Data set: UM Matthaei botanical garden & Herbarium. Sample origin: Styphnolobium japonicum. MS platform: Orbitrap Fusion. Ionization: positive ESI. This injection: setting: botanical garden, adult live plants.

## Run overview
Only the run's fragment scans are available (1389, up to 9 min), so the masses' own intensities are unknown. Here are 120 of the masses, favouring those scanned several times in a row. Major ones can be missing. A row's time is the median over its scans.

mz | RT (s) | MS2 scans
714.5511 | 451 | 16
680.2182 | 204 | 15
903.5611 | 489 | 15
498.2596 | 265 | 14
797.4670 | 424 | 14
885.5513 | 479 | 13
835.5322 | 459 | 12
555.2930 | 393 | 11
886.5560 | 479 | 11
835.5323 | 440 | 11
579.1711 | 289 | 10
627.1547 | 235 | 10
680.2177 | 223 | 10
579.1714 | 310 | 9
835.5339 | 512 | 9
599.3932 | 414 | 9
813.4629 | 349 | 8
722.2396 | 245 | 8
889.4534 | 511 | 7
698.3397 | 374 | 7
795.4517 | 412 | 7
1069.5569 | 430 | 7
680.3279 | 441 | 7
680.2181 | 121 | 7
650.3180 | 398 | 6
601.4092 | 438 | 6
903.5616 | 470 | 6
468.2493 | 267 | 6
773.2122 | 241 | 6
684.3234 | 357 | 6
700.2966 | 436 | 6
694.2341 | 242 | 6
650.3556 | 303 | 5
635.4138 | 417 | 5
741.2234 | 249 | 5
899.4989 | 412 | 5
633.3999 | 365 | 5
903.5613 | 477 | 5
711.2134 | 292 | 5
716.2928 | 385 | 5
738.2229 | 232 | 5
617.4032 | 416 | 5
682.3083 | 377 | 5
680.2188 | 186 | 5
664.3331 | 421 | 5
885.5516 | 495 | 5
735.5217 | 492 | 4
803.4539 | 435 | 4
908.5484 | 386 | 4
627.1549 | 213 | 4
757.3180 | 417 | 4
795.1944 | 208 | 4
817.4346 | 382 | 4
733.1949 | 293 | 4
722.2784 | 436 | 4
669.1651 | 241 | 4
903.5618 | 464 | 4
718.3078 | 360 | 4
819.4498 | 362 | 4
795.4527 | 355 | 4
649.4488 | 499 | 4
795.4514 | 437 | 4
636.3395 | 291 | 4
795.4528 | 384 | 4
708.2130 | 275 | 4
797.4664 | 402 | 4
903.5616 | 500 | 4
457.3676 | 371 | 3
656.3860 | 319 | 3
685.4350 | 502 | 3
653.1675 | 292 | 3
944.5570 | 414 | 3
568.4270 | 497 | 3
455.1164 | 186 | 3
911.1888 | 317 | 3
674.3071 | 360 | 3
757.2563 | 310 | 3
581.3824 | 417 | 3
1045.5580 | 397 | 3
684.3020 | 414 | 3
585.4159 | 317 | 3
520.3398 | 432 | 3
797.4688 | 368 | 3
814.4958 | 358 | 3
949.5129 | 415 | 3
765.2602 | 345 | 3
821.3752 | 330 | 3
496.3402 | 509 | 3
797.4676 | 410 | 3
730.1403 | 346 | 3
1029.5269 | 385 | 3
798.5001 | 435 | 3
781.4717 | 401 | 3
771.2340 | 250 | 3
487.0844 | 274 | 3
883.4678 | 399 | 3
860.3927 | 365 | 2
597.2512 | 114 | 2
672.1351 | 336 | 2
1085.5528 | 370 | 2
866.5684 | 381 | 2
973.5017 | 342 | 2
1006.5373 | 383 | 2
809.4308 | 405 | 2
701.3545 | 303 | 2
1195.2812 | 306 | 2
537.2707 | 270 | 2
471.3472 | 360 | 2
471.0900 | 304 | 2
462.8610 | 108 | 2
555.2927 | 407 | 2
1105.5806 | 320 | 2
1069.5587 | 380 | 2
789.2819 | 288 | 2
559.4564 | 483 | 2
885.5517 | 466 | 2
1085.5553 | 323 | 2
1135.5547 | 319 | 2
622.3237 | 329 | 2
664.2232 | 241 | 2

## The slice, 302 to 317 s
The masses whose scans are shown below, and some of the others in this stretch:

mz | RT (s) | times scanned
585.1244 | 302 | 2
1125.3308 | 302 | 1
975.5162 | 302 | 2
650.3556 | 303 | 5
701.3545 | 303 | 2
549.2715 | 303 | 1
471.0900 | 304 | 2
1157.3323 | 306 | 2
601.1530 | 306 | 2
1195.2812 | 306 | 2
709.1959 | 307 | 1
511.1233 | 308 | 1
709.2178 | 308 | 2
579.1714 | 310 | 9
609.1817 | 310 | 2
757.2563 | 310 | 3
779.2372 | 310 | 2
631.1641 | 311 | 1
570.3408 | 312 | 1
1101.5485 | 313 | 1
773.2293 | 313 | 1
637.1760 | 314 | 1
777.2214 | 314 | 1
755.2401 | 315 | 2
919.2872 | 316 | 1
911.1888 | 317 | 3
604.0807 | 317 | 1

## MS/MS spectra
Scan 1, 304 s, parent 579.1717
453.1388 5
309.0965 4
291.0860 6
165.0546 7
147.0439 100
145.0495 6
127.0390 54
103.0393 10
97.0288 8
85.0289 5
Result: Tentatively Cc1occc(=O)c1OC1OC(COC(=O)CC(C)(O)CC(=O)O)C(O)C(OC(=O)C=Cc2ccc(O)cc2)C1O or a related isomer (C27H30O14, [M+H]+). Class: Saccharolipids.
Candidates for C27H30O14 [M+H]+, with the chance of each: Cc1occc(=O)c1OC1OC(COC(=O)CC(C)(O)CC(=O)O)C(O)C(OC(=O)C=Cc2ccc(O)cc2)C1O, p=27% | Cc1occc(=O)c1OC1OC(COC(=O)CC(C)(O)CC(=O)O)C(OC(=O)C=Cc2ccc(O)cc2)C(O)C1O, p=14% | Cc1occc(=O)c1OC1OC(COC(=O)CC(C)(O)CC(=O)O)C(O)C(O)C1OC(=O)C=Cc1ccc(O)cc1, p=13% | not listed, p=46%
Peak assignments: 85.0289: C4H5O2+ | 97.0288: C5H5O2+ | 103.0393: C4H7O3+ | 127.0390: C6H7O3+ | 145.0495: C6H9O4+ | 147.0439: C9H7O2+ | 165.0546: C9H9O3+ | 291.0860: C15H15O6+ | 453.1388: C21H25O11+

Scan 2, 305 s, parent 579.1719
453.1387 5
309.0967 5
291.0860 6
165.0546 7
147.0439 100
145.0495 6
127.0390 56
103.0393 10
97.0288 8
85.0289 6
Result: Tentatively Cc1occc(=O)c1OC1OC(COC(=O)CC(C)(O)CC(=O)O)C(O)C(OC(=O)C=Cc2ccc(O)cc2)C1O or a related isomer (C27H30O14, [M+H]+).
Candidates for C27H30O14 [M+H]+, with the chance of each: Cc1occc(=O)c1OC1OC(COC(=O)CC(C)(O)CC(=O)O)C(O)C(OC(=O)C=Cc2ccc(O)cc2)C1O, p=27% | Cc1occc(=O)c1OC1OC(COC(=O)CC(C)(O)CC(=O)O)C(OC(=O)C=Cc2ccc(O)cc2)C(O)C1O, p=14% | Cc1occc(=O)c1OC1OC(COC(=O)CC(C)(O)CC(=O)O)C(O)C(O)C1OC(=O)C=Cc1ccc(O)cc1, p=13% | not listed, p=46%
Peak assignments: 85.0289: C4H5O2+ | 97.0288: C5H5O2+ | 103.0393: C4H7O3+ | 127.0390: C6H7O3+ | 145.0495: C6H9O4+ | 147.0439: C9H7O2+ | 165.0546: C9H9O3+ | 291.0860: C15H15O6+ | 309.0967: C15H17O7+ | 453.1387: C21H25O11+

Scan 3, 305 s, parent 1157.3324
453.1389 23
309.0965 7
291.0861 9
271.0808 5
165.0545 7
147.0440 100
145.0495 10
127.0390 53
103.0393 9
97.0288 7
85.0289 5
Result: Comes out with scan 1, and the two masses fit one molecule, C27H30O14, as [M+H]+ there and [2M+H]+ here. The ion is then C54H61O28+.
Candidates for C27H30O14 [2M+H]+, with the chance of each: Cc1occc(=O)c1OC1OC(COC(=O)CC(C)(O)CC(=O)O)C(O)C(OC(=O)C=Cc2ccc(O)cc2)C1O, p=13% | Cc1occc(=O)c1OC1OC(COC(=O)CC(C)(O)CC(=O)O)C(O)C(O)C1OC(=O)C=Cc1ccc(O)cc1, p=5% | not listed, p=82%
Peak assignments: 85.0289: C4H5O2+ | 97.0288: C5H5O2+ | 103.0393: C4H7O3+ | 127.0390: C6H7O3+ | 145.0495: C6H9O4+ | 147.0440: C9H7O2+ | 165.0545: C9H9O3+ | 271.0808: C12H15O7+ | 291.0861: C15H15O6+ | 309.0965: C15H17O7+ | 453.1389: C21H25O11+

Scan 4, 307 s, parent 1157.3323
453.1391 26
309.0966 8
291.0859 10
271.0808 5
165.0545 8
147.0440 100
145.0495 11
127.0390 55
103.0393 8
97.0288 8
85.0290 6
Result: Comes out with scan 1, and the two masses fit one molecule, C27H30O14, as [M+H]+ there and [2M+H]+ here. So this ion is probably C54H61O28+.
Candidates for C27H30O14 [2M+H]+, with the chance of each: Cc1occc(=O)c1OC1OC(COC(=O)CC(C)(O)CC(=O)O)C(O)C(OC(=O)C=Cc2ccc(O)cc2)C1O, p=13% | Cc1occc(=O)c1OC1OC(COC(=O)CC(C)(O)CC(=O)O)C(O)C(O)C1OC(=O)C=Cc1ccc(O)cc1, p=5% | not listed, p=82%
Peak assignments: 85.0290: C4H5O2+ | 97.0288: C5H5O2+ | 103.0393: C4H7O3+ | 127.0390: C6H7O3+ | 145.0495: C6H9O4+ | 147.0440: C9H7O2+ | 165.0545: C9H9O3+ | 271.0808: C12H15O7+ | 291.0859: C15H15O6+ | 309.0966: C15H17O7+ | 453.1391: C21H25O11+

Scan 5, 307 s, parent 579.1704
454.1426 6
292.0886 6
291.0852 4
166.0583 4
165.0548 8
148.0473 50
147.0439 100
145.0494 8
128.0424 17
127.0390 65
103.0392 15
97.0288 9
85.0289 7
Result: Tentatively Cc1occc(=O)c1OC1OC(COC(=O)CC(C)(O)CC(=O)O)C(O)C(OC(=O)C=Cc2ccc(O)cc2)C1O or a related isomer (C27H30O14, [M+H]+).
Candidates for C27H30O14 [M+H]+, with the chance of each: Cc1occc(=O)c1OC1OC(COC(=O)CC(C)(O)CC(=O)O)C(O)C(OC(=O)C=Cc2ccc(O)cc2)C1O, p=27% | Cc1occc(=O)c1OC1OC(COC(=O)CC(C)(O)CC(=O)O)C(OC(=O)C=Cc2ccc(O)cc2)C(O)C1O, p=14% | Cc1occc(=O)c1OC1OC(COC(=O)CC(C)(O)CC(=O)O)C(O)C(O)C1OC(=O)C=Cc1ccc(O)cc1, p=13% | not listed, p=46%
Peak assignments: 85.0289: C4H5O2+ | 97.0288: C5H5O2+ | 103.0392: C4H7O3+ | 127.0390: C6H7O3+ | 145.0494: C6H9O4+ | 147.0439: C9H7O2+ | 165.0548: C9H9O3+

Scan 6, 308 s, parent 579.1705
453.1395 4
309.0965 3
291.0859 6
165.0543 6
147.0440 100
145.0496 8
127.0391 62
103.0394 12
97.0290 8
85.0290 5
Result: Tentatively Cc1occc(=O)c1OC1OC(COC(=O)CC(C)(O)CC(=O)O)C(O)C(OC(=O)C=Cc2ccc(O)cc2)C1O or a related isomer (C27H30O14, [M+H]+). Class: Saccharolipids.
Candidates for C27H30O14 [M+H]+, with the chance of each: Cc1occc(=O)c1OC1OC(COC(=O)CC(C)(O)CC(=O)O)C(O)C(OC(=O)C=Cc2ccc(O)cc2)C1O, p=27% | Cc1occc(=O)c1OC1OC(COC(=O)CC(C)(O)CC(=O)O)C(OC(=O)C=Cc2ccc(O)cc2)C(O)C1O, p=14% | Cc1occc(=O)c1OC1OC(COC(=O)CC(C)(O)CC(=O)O)C(O)C(O)C1OC(=O)C=Cc1ccc(O)cc1, p=13% | not listed, p=46%
Peak assignments: 85.0290: C4H5O2+ | 97.0290: C5H5O2+ | 103.0394: C4H7O3+ | 127.0391: C6H7O3+ | 145.0496: C6H9O4+ | 147.0440: C9H7O2+ | 165.0543: C9H9O3+ | 291.0859: C15H15O6+

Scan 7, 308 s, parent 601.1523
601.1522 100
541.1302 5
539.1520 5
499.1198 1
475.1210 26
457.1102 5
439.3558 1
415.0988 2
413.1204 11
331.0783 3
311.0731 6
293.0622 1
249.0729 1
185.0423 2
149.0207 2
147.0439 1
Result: Elutes with scan 1, and together they fit one molecule, C27H30O14, as [M+H]+ there and [M+Na]+ here. From this scan alone: Tentatively Cc1occc(=O)c1OC1OC(COC(=O)CC(C)(O)CC(=O)O)C(OC(=O)C=Cc2ccc(O)cc2)C(O)C1O or a related isomer (C27H30O14, [M+Na]+).
Candidates for C27H30O14 [M+Na]+, with the chance of each: Cc1occc(=O)c1OC1OC(COC(=O)CC(C)(O)CC(=O)O)C(OC(=O)C=Cc2ccc(O)cc2)C(O)C1O, p=23% | Cc1occc(=O)c1OC1OC(COC(=O)CC(C)(O)CC(=O)O)C(O)C(OC(=O)C=Cc2ccc(O)cc2)C1O, p=21% | Cc1occc(=O)c1OC1OC(COC(=O)CC(C)(O)CC(=O)O)C(O)C(O)C1OC(=O)C=Cc1ccc(O)cc1, p=17% | not listed, p=39%
Peak assignments: 149.0207: C6H6NaO3+ | 185.0423: C6H10NaO5+ | 249.0729: C11H14NaO5+ | 331.0783: C15H16NaO7+ | 413.1204: C20H22NaO8+ | 457.1102: C21H22NaO10+ | 475.1210: C21H24NaO11+ | 539.1520: C26H28NaO11+ (CH2O3 lost) | 601.1522: precursor

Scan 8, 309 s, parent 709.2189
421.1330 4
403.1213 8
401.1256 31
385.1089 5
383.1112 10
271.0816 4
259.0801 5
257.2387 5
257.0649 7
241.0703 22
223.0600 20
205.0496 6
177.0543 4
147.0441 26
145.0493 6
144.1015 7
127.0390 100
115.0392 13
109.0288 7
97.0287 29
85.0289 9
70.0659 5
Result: C29H41O20+; most likely C29H40O20 as [M+H]+. No structure assigned.
Peak assignments: 85.0289: C4H5O2+ | 97.0287: C5H5O2+ | 109.0288: C6H5O2+ | 115.0392: C5H7O3+ | 127.0390: C6H7O3+ | 145.0493: C6H9O4+ | 147.0441: C9H7O2+ | 177.0543: C10H9O3+ | 205.0496: C11H9O4+ | 223.0600: C11H11O5+ | 241.0703: C11H13O6+ | 271.0816: C12H15O7+ | 385.1089: C24H17O5+

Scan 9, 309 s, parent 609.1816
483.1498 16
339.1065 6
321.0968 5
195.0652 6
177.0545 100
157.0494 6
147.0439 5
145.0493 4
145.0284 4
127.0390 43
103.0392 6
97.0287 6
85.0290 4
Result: C28H33O15+; most likely C28H32O15 as [M+H]+. No structure assigned.
Peak assignments: 85.0290: C4H5O2+ | 97.0287: C5H5O2+ | 103.0392: C4H7O3+ | 127.0390: C6H7O3+ | 145.0284: C9H5O2+ | 145.0493: C6H9O4+ | 147.0439: C9H7O2+ | 157.0494: C7H9O4+ | 177.0545: C10H9O3+ | 195.0652: C10H11O4+ | 321.0968: C16H17O7+ | 483.1498: C22H27O12+

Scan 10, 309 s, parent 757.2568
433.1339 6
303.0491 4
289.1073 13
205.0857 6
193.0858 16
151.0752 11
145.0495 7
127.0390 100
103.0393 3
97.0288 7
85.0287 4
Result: Candidate ion formulas, none certain: C38H42N2NaO13+ 0.26. Small ions: 127.0390 C6H7O3+, 97.0288 C5H5O2+.

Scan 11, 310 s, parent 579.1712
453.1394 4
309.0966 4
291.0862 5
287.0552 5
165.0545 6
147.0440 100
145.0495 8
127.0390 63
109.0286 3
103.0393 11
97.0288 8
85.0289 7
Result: Tentatively Cc1occc(=O)c1OC1OC(COC(=O)CC(C)(O)CC(=O)O)C(O)C(OC(=O)C=Cc2ccc(O)cc2)C1O or a related isomer (C27H30O14, [M+H]+).
Candidates for C27H30O14 [M+H]+, with the chance of each: Cc1occc(=O)c1OC1OC(COC(=O)CC(C)(O)CC(=O)O)C(O)C(OC(=O)C=Cc2ccc(O)cc2)C1O, p=27% | Cc1occc(=O)c1OC1OC(COC(=O)CC(C)(O)CC(=O)O)C(OC(=O)C=Cc2ccc(O)cc2)C(O)C1O, p=14% | Cc1occc(=O)c1OC1OC(COC(=O)CC(C)(O)CC(=O)O)C(O)C(O)C1OC(=O)C=Cc1ccc(O)cc1, p=13% | not listed, p=46%
Peak assignments: 85.0289: C4H5O2+ | 97.0288: C5H5O2+ | 103.0393: C4H7O3+ | 127.0390: C6H7O3+ | 145.0495: C6H9O4+ | 147.0440: C9H7O2+ | 165.0545: C9H9O3+ | 287.0552: C15H11O6+ | 291.0862: C15H15O6+ | 453.1394: C21H25O11+

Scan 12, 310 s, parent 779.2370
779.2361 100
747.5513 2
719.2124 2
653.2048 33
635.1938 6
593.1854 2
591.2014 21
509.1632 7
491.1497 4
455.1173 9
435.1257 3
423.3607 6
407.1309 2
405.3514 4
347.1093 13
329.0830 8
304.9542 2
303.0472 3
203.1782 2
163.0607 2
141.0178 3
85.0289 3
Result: Small ions: 163.0607 C6H11O5+, 85.0289 C4H5O2+.

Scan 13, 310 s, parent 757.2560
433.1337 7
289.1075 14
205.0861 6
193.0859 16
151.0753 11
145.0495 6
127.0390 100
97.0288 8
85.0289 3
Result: Candidate ion formulas, none certain: C34H45O19+ 0.73. If right, neutral C34H44O19, [M+H]+. Assuming C34H45O19+: peaks explained: 433.1337 C18H25O12+, 289.1075 C16H17O5+, 205.0861 C12H13O3+, 193.0859 C11H13O3+, 151.0753 C9H11O2+, 145.0495 C6H9O4+, 127.0390 C6H7O3+, 97.0288 C5H5O2+.

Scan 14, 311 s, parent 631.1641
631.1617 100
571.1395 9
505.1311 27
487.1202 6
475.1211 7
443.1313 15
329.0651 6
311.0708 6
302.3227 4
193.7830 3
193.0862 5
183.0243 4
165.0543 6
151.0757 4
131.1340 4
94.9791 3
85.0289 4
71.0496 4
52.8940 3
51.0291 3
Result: Appears at about the same time as scan 9, and together they fit one molecule, C28H32O15, as [M+H]+ there and [M+Na]+ here. The ion is then C28H32NaO15+.
Peak assignments: 71.0496: C4H7O+ | 85.0289: C4H5O2+ | 151.0757: C9H11O2+ | 165.0543: C9H9O3+ | 193.0862: C11H13O3+ | 311.0708: C21H11O3+ | 443.1313: C21H24NaO9+ | 475.1211: C21H24NaO11+ | 487.1202: C22H24NaO11+ | 505.1311: C22H26NaO12+ | 631.1617: precursor

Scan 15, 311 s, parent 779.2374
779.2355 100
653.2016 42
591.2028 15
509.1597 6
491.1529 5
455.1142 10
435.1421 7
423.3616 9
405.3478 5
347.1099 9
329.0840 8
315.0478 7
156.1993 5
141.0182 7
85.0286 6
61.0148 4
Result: Tentative composition C31H48KO20+. Another ion of the same compound would help confirm this.

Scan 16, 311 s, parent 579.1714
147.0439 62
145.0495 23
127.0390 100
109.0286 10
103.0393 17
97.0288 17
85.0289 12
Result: Tentatively Cc1occc(=O)c1OC1OC(COC(=O)CC(C)(O)CC(=O)O)C(O)C(OC(=O)C=Cc2ccc(O)cc2)C1O or a related isomer (C27H30O14, [M+H]+).
Candidates for C27H30O14 [M+H]+, with the chance of each: Cc1occc(=O)c1OC1OC(COC(=O)CC(C)(O)CC(=O)O)C(O)C(OC(=O)C=Cc2ccc(O)cc2)C1O, p=27% | Cc1occc(=O)c1OC1OC(COC(=O)CC(C)(O)CC(=O)O)C(OC(=O)C=Cc2ccc(O)cc2)C(O)C1O, p=14% | Cc1occc(=O)c1OC1OC(COC(=O)CC(C)(O)CC(=O)O)C(O)C(O)C1OC(=O)C=Cc1ccc(O)cc1, p=13% | not listed, p=46%
Peak assignments: 85.0289: C4H5O2+ | 97.0288: C5H5O2+ | 103.0393: C4H7O3+ | 109.0286: C6H5O2+ | 127.0390: C6H7O3+ | 145.0495: C6H9O4+ | 147.0439: C9H7O2+

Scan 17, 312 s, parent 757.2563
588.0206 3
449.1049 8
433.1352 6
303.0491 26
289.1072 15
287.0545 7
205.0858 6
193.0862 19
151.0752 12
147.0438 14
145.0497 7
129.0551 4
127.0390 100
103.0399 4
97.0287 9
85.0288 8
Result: Small ions: 127.0390 C6H7O3+, 97.0287 C5H5O2+, 85.0288 C4H5O2+.

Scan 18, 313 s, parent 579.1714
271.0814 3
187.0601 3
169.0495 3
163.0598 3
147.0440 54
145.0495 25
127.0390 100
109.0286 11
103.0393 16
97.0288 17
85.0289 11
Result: Tentatively Cc1occc(=O)c1OC1OC(COC(=O)CC(C)(O)CC(=O)O)C(O)C(OC(=O)C=Cc2ccc(O)cc2)C1O or a related isomer (C27H30O14, [M+H]+).
Candidates for C27H30O14 [M+H]+, with the chance of each: Cc1occc(=O)c1OC1OC(COC(=O)CC(C)(O)CC(=O)O)C(O)C(OC(=O)C=Cc2ccc(O)cc2)C1O, p=27% | Cc1occc(=O)c1OC1OC(COC(=O)CC(C)(O)CC(=O)O)C(OC(=O)C=Cc2ccc(O)cc2)C(O)C1O, p=14% | Cc1occc(=O)c1OC1OC(COC(=O)CC(C)(O)CC(=O)O)C(O)C(O)C1OC(=O)C=Cc1ccc(O)cc1, p=13% | not listed, p=46%
Peak assignments: 85.0289: C4H5O2+ | 97.0288: C5H5O2+ | 103.0393: C4H7O3+ | 109.0286: C6H5O2+ | 127.0390: C6H7O3+ | 145.0495: C6H9O4+ | 147.0440: C9H7O2+

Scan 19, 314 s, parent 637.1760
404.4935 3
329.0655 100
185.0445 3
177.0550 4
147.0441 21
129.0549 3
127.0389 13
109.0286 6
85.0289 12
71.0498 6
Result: C29H33O16+; most likely C29H32O16 as [M+H]+. No structure assigned.
Candidates for C29H32O16 [M+H]+, with the chance of each: CC(=O)Oc1ccc(-c2oc3cc(O)cc(O)c3c(=O)c2OC2OC(COC3OC(C)C(O)C(O)C3O)C(O)C(O)C2O)cc1 (in silico), p=8% | CC(=O)Oc1cc(O)c2c(=O)c(OC3OC(COC4OC(C)C(O)C(O)C4O)C(O)C(O)C3O)c(-c3ccc(O)cc3)oc2c1 (in silico), p=3% | not listed, p=89%
Peak assignments: 71.0498: C4H7O+ | 85.0289: C4H5O2+ | 109.0286: C6H5O2+ | 127.0389: C6H7O3+ | 147.0441: C9H7O2+ | 329.0655: C17H13O7+

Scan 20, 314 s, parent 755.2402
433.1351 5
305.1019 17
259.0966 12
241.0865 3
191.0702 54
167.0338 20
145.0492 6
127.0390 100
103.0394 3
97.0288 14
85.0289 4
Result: Tentative composition C34H43O19+.
Peak assignments: 97.0288: C5H5O2+ | 127.0390: C6H7O3+ | 145.0492: C6H9O4+ | 167.0338: C8H7O4+ | 191.0702: C11H11O3+ | 259.0966: C15H15O4+ | 305.1019: C16H17O6+ | 433.1351: C18H25O12+

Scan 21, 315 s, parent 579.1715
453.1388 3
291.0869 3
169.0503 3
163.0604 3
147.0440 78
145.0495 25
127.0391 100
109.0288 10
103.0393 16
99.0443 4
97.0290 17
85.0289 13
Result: Tentatively Cc1occc(=O)c1OC1OC(COC(=O)CC(C)(O)CC(=O)O)C(O)C(OC(=O)C=Cc2ccc(O)cc2)C1O or a related isomer (C27H30O14, [M+H]+).
Candidates for C27H30O14 [M+H]+, with the chance of each: Cc1occc(=O)c1OC1OC(COC(=O)CC(C)(O)CC(=O)O)C(O)C(OC(=O)C=Cc2ccc(O)cc2)C1O, p=27% | Cc1occc(=O)c1OC1OC(COC(=O)CC(C)(O)CC(=O)O)C(OC(=O)C=Cc2ccc(O)cc2)C(O)C1O, p=14% | Cc1occc(=O)c1OC1OC(COC(=O)CC(C)(O)CC(=O)O)C(O)C(O)C1OC(=O)C=Cc1ccc(O)cc1, p=13% | not listed, p=46%
Peak assignments: 85.0289: C4H5O2+ | 97.0290: C5H5O2+ | 103.0393: C4H7O3+ | 109.0288: C6H5O2+ | 127.0391: C6H7O3+ | 145.0495: C6H9O4+ | 147.0440: C9H7O2+

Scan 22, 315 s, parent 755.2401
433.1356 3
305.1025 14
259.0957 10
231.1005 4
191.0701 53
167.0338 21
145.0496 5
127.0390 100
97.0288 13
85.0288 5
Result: Tentative composition C34H43O19+.
Peak assignments: 85.0288: C4H5O2+ | 97.0288: C5H5O2+ | 127.0390: C6H7O3+ | 145.0496: C6H9O4+ | 167.0338: C8H7O4+ | 191.0701: C11H11O3+ | 305.1025: C16H17O6+

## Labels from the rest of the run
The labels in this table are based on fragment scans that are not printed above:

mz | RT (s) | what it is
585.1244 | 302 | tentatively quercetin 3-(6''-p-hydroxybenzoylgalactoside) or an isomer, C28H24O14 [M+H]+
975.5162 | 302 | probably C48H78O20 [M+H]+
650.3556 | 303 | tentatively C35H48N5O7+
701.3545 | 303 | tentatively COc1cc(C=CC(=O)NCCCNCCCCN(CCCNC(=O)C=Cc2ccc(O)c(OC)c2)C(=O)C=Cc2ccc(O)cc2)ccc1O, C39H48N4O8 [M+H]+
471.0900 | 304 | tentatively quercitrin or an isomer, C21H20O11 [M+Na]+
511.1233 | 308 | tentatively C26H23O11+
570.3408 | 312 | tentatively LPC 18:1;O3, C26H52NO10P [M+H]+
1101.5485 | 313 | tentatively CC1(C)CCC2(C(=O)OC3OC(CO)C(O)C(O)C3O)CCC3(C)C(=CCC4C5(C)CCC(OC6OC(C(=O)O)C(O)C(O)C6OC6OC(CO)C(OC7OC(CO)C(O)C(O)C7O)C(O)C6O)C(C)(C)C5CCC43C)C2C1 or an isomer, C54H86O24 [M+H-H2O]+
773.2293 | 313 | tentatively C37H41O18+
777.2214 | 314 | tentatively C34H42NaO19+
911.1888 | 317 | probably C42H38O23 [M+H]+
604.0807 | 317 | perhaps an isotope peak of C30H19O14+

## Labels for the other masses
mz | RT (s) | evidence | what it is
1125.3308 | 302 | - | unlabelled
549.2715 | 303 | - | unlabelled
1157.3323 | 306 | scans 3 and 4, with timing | probably [2M+H]+ of the molecule that gives 579.1714 (C27H30O14)
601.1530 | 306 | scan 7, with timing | tentatively Cc1occc(=O)c1OC1OC(COC(=O)CC(C)(O)CC(=O)O)C(OC(=O)C=Cc2ccc(O)cc2)C(O)C1O or an isomer, C27H30O14 [M+Na]+, though it may just be [M+Na]+ of the molecule that gives 579.1714 (C27H30O14)
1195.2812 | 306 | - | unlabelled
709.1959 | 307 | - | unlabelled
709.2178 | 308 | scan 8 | probably C29H40O20 [M+H]+
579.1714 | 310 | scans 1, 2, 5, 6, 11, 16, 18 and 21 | tentatively Cc1occc(=O)c1OC1OC(COC(=O)CC(C)(O)CC(=O)O)C(O)C(OC(=O)C=Cc2ccc(O)cc2)C1O or an isomer, C27H30O14 [M+H]+
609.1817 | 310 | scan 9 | probably C28H32O15 [M+H]+
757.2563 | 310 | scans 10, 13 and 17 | unlabelled
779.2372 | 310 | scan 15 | tentatively C31H48KO20+
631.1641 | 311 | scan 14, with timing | probably [M+Na]+ of the molecule that gives 609.1817 (C28H32O15)
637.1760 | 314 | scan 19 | probably C29H32O16 [M+H]+
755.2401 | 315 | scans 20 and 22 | tentatively C34H43O19+
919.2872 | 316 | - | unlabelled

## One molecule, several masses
- At 310 s, 2 masses probably come from one molecule, tentatively Cc1occc(=O)c1OC1OC(COC(=O)CC(C)(O)CC(=O)O)C(O)C(OC(=O)C=Cc2ccc(O)cc2)C1O or an isomer (C27H30O14): 579.1714 [M+H]+ and 1157.3323 [2M+H]+.
- At 310 s, 2 masses probably come from one molecule, C28H32O15: 609.1817 [M+H]+ and 631.1641 [M+Na]+.